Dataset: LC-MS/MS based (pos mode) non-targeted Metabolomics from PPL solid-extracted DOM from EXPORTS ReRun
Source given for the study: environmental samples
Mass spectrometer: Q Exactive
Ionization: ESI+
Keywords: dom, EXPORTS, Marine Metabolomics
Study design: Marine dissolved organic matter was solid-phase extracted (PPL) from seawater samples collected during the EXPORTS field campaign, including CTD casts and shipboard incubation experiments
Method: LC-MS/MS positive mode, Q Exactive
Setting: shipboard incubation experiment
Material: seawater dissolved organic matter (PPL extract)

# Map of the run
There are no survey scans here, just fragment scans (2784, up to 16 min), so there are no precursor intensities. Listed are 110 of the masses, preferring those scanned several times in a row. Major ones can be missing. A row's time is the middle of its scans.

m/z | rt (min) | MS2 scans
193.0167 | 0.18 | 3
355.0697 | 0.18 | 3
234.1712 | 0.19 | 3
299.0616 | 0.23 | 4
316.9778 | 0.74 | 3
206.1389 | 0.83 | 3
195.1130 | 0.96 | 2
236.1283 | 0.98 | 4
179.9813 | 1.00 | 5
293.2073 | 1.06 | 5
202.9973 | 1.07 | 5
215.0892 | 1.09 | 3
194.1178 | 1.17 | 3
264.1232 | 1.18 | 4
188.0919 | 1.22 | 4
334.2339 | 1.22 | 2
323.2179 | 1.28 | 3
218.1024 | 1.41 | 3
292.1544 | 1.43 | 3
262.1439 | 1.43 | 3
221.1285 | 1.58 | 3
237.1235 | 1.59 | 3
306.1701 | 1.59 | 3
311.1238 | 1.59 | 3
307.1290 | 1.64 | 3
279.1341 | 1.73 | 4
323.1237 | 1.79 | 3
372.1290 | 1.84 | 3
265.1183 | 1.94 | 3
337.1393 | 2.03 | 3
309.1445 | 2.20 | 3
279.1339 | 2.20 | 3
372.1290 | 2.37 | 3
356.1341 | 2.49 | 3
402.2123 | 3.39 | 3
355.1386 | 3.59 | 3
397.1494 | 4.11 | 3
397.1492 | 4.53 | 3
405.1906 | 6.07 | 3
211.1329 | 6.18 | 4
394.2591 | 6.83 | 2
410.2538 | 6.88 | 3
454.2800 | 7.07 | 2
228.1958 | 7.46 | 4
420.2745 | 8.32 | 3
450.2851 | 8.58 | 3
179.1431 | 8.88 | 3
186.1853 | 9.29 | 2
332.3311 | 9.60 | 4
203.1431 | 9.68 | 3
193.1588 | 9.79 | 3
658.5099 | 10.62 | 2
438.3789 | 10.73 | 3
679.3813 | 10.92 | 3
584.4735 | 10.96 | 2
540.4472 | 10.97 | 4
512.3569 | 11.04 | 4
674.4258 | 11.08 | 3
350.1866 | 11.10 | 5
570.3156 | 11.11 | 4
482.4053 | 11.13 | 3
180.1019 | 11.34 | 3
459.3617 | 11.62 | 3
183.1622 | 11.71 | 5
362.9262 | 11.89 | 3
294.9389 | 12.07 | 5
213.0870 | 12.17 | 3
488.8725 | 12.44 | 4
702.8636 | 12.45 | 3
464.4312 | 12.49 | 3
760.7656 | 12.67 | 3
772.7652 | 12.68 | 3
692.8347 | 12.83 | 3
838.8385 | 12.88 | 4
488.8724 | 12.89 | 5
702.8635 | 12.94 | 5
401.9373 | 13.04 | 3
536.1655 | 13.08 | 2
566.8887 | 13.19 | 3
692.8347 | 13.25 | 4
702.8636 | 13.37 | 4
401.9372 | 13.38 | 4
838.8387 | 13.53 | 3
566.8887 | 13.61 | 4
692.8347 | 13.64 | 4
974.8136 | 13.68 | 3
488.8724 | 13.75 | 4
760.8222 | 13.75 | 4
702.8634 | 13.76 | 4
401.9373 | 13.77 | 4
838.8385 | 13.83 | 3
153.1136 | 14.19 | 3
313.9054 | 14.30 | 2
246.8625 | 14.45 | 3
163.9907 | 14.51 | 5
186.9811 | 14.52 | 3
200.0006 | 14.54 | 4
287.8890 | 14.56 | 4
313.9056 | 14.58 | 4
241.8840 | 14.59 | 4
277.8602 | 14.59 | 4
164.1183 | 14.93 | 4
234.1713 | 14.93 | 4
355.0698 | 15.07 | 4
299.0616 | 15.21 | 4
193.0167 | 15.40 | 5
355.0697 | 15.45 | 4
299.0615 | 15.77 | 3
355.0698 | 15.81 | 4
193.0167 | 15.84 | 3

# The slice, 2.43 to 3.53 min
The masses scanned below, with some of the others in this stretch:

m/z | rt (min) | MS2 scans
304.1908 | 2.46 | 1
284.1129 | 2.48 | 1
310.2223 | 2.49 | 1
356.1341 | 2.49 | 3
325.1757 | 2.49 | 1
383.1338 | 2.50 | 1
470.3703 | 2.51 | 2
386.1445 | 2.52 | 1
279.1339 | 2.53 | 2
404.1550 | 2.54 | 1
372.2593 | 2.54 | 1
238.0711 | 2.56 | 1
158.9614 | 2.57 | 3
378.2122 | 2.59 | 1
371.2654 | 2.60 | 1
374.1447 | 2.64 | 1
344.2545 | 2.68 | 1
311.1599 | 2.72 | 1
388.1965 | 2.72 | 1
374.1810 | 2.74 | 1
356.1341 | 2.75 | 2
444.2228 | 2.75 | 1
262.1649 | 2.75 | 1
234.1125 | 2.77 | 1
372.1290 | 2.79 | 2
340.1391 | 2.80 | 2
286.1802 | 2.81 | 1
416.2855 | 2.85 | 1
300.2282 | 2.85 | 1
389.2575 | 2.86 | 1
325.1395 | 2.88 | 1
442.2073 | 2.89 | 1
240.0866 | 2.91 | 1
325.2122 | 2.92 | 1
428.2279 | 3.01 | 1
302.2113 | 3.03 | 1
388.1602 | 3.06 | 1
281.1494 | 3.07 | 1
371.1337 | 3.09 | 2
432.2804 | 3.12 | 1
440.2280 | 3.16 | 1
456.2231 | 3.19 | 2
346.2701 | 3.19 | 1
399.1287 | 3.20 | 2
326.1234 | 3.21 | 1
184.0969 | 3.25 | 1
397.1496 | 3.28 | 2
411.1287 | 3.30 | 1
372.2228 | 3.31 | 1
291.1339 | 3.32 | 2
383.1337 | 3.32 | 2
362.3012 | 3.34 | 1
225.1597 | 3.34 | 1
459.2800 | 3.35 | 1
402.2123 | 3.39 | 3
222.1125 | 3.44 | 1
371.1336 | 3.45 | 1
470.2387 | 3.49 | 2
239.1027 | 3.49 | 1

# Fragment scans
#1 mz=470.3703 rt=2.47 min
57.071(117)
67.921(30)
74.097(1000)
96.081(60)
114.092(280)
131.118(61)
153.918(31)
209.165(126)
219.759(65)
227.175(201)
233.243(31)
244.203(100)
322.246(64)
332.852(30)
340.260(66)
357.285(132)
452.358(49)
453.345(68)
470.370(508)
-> Ion C24H48N5O4+, likely [M+H]+ of C24H47N5O4; structure open.
Chance of each structure for C24H47N5O4 [M+H]+: NCCCCCC(=O)NCCCCCC(=O)NCCCCCC(=O)NCCCCCC(N)=O (in silico) 15% | none of these 85%
Peaks: 57.071 C4H9+ | 74.097 C4H12N+ | 96.081 C6H10N+ | 114.092 C6H12NO+ | 131.118 C6H15N2O+ | 209.165 C12H21N2O+ | 244.203 C12H26N3O2+ | 322.246 C13H32N5O4+ | 340.260 C18H34N3O3+ | 453.345 C24H45N4O4+ loss of NH3 | 470.370 C24H48N5O4+ (precursor)

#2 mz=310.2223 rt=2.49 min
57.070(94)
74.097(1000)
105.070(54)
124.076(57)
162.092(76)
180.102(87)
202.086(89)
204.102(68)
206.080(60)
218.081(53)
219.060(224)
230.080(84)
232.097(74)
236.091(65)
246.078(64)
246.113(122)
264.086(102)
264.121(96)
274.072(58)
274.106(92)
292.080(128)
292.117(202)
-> Best ion formula, uncertain: C14H32NO6+.
Peaks: 57.070 C4H9+ | 74.097 C4H12N+ | 105.070 C8H9+ | 124.076 C7H10NO+ | 162.092 C10H12NO+

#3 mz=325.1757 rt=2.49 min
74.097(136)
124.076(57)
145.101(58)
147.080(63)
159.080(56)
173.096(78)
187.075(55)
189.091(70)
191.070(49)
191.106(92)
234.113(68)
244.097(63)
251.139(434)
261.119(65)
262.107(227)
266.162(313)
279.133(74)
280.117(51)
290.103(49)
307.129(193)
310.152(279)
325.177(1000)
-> Probably not a sample metabolite as such: calcium adduct ion, CaC10H29N4O5+.

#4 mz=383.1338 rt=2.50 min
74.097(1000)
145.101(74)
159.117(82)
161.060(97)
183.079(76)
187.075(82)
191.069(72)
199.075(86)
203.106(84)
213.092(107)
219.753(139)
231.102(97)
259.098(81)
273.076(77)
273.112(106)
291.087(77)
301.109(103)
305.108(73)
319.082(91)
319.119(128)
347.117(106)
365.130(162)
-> Ion C18H23O9+, likely [M+H]+ of C18H22O9; structure open. Much of the strong signal is not assigned to this ion.

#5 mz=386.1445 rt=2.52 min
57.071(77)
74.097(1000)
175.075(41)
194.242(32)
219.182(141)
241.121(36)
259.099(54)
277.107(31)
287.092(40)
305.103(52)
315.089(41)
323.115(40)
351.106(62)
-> Best ion formula, uncertain: C17H24NO9+. A better scan would help confirm this.
Peaks: 57.071 C4H9+ | 305.103 C16H17O6+

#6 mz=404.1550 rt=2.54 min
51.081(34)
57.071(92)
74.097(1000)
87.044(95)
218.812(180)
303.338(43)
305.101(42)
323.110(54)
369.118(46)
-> Best ion formula, uncertain: C17H26NO10+. This ion alone may not settle the call.
Peaks: 57.071 C4H9+ | 74.097 C4H12N+ | 87.044 C4H7O2+

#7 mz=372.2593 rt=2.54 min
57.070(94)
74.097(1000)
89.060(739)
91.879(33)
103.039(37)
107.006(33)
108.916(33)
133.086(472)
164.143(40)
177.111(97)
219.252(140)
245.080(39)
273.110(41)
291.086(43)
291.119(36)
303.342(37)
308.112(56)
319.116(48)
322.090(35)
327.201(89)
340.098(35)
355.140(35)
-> Best ion formula, uncertain: C16H38NO8+.
Peaks: 57.070 C4H9+ | 89.060 C4H9O2+ | 133.086 C6H13O3+

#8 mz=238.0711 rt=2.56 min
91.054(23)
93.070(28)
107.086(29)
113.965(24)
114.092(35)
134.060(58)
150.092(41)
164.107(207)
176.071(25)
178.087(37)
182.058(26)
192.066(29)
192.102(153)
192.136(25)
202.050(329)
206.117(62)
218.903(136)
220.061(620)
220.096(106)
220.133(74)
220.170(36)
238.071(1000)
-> Best ion formula, uncertain: C11H12NO5+.
Peaks: 93.070 C7H9+ | 107.086 C8H11+ | 134.060 C8H8NO+ | 150.092 C9H12NO+ loss of C2O4 | 176.071 C10H10NO2+ loss of CH2O3 | 192.066 C10H10NO3+ loss of CH2O2 | 202.050 C11H8NO3+ loss of 2 H2O | 220.061 C11H10NO4+ loss of H2O | 238.071 C11H12NO5+ (precursor)

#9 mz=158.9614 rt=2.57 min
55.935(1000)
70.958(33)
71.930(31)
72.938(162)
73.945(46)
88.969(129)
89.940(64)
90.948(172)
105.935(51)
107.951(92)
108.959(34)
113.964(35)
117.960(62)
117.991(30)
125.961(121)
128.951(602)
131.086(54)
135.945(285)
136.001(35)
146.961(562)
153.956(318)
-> Likely salt cluster ion.

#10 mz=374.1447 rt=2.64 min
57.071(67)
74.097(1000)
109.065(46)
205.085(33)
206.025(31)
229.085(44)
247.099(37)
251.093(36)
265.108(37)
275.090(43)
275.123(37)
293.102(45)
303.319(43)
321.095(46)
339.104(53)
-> Ion formula C16H24NO9+; adduct and structure open. This ion alone may not settle the call.
Peaks: 57.071 C4H9+ | 74.097 C4H12N+ | 109.065 C7H9O+

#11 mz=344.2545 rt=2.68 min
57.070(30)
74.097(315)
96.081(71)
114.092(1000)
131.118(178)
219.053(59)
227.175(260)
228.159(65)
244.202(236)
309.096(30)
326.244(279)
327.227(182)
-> Ion C17H34N3O4+, likely [M+H]+ of C17H33N3O4; structure open.
Peaks: 74.097 C4H12N+ | 96.081 C6H10N+ | 114.092 C6H12NO+ | 131.118 C6H15N2O+ | 227.175 C12H23N2O2+ | 228.159 C12H22NO3+ | 244.202 C12H26N3O2+ | 326.244 C17H32N3O3+ loss of H2O

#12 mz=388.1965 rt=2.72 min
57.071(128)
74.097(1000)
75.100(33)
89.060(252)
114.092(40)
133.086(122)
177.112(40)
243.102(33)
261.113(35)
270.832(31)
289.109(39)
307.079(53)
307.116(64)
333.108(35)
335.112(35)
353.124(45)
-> Best ion formula, uncertain: C18H30NO8+. The call may need more than this one scan.
Peaks: 57.071 C4H9+ | 89.060 C4H9O2+ | 133.086 C6H13O3+ | 177.112 C8H17O4+

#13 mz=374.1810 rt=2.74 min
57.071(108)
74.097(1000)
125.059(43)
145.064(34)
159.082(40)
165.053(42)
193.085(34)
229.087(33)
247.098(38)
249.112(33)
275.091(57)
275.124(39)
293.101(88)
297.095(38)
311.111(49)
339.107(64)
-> Formula candidates: C17H28NO8+, score 0.50. If C17H28NO8+: fragments: 275.091 C15H15O5+, 125.059 C7H9O2+, 57.071 C4H9+. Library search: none.

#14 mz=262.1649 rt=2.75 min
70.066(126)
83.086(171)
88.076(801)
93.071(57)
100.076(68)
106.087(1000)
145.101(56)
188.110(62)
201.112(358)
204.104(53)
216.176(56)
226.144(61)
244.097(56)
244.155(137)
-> Ion C12H24NO5+, likely [M+H]+ of C12H23NO5; structure open. Likely class: Fatty Acyls.
Chance of each structure for C12H23NO5 [M+H]+: O=C(O)CCCCCCC(=O)OCCNCCO (in silico) 13% | O=C(O)CCCCCCC(=O)N(CCO)CCO (in silico) 6% | none of these 81%
Peaks: 70.066 C4H8N+ | 83.086 C6H11+ | 88.076 C4H10NO+ | 93.071 C7H9+ | 100.076 C5H10NO+ | 106.087 C4H12NO2+ | 145.101 C11H13+ | 201.112 C10H17O4+ loss of C2H7NO | 226.144 C12H20NO3+ loss of 2 H2O | 244.155 C12H22NO4+ loss of H2O

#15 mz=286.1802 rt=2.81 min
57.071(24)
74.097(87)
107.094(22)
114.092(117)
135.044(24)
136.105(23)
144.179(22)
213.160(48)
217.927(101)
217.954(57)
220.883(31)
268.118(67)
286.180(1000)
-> Small ions: 114.092 C6H12NO+, 74.097 C4H12N+. Formula: undetermined. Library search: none.

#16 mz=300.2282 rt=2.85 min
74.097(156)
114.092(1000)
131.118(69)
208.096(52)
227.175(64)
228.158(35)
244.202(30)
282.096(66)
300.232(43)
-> Ion C15H30N3O3+, likely [M+H]+ of C15H29N3O3; structure open.
Peaks: 74.097 C4H12N+ | 114.092 C6H12NO+ | 131.118 C6H15N2O+ | 300.232 C15H30N3O3+ (precursor)

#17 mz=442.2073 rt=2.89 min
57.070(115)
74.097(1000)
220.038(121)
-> Small ions: 74.097 C4H12N+, 57.070 C4H9+. Formula: undetermined. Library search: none.

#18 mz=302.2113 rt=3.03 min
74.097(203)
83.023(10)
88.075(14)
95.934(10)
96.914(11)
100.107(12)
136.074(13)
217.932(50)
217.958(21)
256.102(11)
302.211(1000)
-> Best ion formula, uncertain: C19H28NO2+. A better scan would help confirm this.
Peaks: 74.097 C4H12N+ | 88.075 C4H10NO+ | 302.211 C19H28NO2+ (precursor)

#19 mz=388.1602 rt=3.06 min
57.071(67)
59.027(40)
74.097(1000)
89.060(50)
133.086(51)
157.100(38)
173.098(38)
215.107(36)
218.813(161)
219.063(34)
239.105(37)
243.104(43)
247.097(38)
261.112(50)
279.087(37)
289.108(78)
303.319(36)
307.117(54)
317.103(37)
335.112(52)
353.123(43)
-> Ion formula C17H26NO9+; adduct and structure open.
Peaks: 57.071 C4H9+ | 89.060 C4H9O2+ | 133.086 C6H13O3+ | 261.112 C15H17O4+ | 289.108 C16H17O5+ | 353.123 C17H21O8+ loss of H2O + NH3

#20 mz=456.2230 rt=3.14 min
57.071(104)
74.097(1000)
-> Small ions: 74.097 C4H12N+. Formula candidates: C22H34NO9+, score 0.38. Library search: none.

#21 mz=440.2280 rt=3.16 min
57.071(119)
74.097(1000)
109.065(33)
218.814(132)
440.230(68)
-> Ion formula C22H34NO8+; adduct and structure open. This ion alone may not settle the call.
Peaks: 57.071 C4H9+ | 74.097 C4H12N+ | 440.230 C22H34NO8+ (precursor)

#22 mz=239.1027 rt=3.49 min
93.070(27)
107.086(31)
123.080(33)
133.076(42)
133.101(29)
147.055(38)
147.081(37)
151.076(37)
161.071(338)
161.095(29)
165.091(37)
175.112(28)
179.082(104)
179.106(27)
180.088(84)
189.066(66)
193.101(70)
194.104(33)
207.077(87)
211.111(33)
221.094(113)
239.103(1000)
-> Ion C11H15N2O4+, likely [M+H]+ of C11H14N2O4; structure open.
Chance of each structure for C11H14N2O4 [M+H]+: 3-[5-(3-methoxy-3-oxopropyl)pyrazin-2-yl]propanoic acid, COC(=O)CCc1cnc(CCC(=O)O)cn1 17% | none of these 83%
Peaks: 93.070 C7H9+ | 107.086 C8H11+ | 123.080 C8H11O+ | 133.076 C8H9N2+ | 133.101 C10H13+ | 147.055 C8H7N2O+ loss of C3H8O3 | 147.081 C10H11O+ loss of CH4N2O3 | 151.076 C9H11O2+ loss of C2H4N2O2 | 161.071 C9H9N2O+ loss of C2H6O3 | 165.091 C10H13O2+ loss of CH2N2O2 | 179.082 C9H11N2O2+ loss of C2H4O2 | 189.066 C10H9N2O2+ | 207.077 C10H11N2O3+ loss of CH4O | 239.103 C11H15N2O4+ (precursor)

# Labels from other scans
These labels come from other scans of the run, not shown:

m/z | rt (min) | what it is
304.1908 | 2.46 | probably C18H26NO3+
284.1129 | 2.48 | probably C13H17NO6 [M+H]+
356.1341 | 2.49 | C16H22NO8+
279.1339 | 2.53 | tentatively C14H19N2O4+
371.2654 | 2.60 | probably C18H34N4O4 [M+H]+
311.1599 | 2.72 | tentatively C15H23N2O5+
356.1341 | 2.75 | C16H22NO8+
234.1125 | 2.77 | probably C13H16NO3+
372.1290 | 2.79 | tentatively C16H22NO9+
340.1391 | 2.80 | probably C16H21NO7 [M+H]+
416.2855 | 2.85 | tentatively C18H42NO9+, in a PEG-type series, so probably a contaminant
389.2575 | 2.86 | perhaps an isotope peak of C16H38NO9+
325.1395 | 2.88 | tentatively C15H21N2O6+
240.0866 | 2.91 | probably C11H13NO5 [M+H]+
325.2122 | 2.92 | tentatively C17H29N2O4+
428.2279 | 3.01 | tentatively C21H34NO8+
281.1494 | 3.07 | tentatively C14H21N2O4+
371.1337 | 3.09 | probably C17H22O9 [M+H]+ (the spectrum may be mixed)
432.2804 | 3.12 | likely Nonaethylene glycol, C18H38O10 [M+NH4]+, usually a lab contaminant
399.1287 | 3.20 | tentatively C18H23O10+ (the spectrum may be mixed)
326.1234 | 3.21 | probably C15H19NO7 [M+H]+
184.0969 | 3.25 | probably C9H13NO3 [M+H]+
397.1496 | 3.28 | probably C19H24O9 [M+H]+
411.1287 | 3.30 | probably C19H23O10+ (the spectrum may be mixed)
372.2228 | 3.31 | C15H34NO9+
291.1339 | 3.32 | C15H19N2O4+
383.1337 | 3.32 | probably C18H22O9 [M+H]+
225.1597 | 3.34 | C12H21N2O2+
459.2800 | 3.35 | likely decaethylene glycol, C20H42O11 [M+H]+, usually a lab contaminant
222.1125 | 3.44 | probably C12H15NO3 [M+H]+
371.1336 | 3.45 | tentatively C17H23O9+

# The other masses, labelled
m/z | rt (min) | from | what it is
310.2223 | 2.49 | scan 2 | tentatively C14H32NO6+
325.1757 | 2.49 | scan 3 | probably a calcium adduct ion
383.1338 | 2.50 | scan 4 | probably C18H22O9 [M+H]+ (the spectrum may be mixed)
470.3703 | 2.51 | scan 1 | probably C24H47N5O4 [M+H]+
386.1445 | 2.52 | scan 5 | tentatively C17H24NO9+
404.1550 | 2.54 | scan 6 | tentatively C17H26NO10+
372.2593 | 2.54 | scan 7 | tentatively C16H38NO8+, in a PEG-type series, so probably a contaminant
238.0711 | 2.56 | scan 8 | tentatively C11H12NO5+
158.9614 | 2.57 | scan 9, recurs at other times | probably a salt cluster ion (perhaps background, or a peak's tail)
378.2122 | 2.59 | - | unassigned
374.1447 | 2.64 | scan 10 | probably C16H24NO9+
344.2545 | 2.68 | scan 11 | probably C17H33N3O4 [M+H]+
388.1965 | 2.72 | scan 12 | tentatively C18H30NO8+
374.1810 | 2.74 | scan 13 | unassigned
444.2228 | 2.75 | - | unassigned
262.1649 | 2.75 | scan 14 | probably C12H23NO5 [M+H]+
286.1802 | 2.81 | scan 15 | unassigned
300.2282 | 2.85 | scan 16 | probably C15H29N3O3 [M+H]+
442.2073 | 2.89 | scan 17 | unassigned
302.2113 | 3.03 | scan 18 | tentatively C19H28NO2+
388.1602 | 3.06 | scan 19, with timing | probably [M+NH4]+ of the molecule that gives 371.1337 (C17H22O9)
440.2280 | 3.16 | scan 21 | probably C22H34NO8+
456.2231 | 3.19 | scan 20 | unassigned
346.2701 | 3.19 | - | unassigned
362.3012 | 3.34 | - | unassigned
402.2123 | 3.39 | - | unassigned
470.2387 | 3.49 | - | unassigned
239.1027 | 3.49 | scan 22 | probably C11H14N2O4 [M+H]+

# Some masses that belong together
- At 3.09 min, 2 masses probably come from one molecule, C17H22O9: 371.1337 [M+H]+ and 388.1602 [M+NH4]+.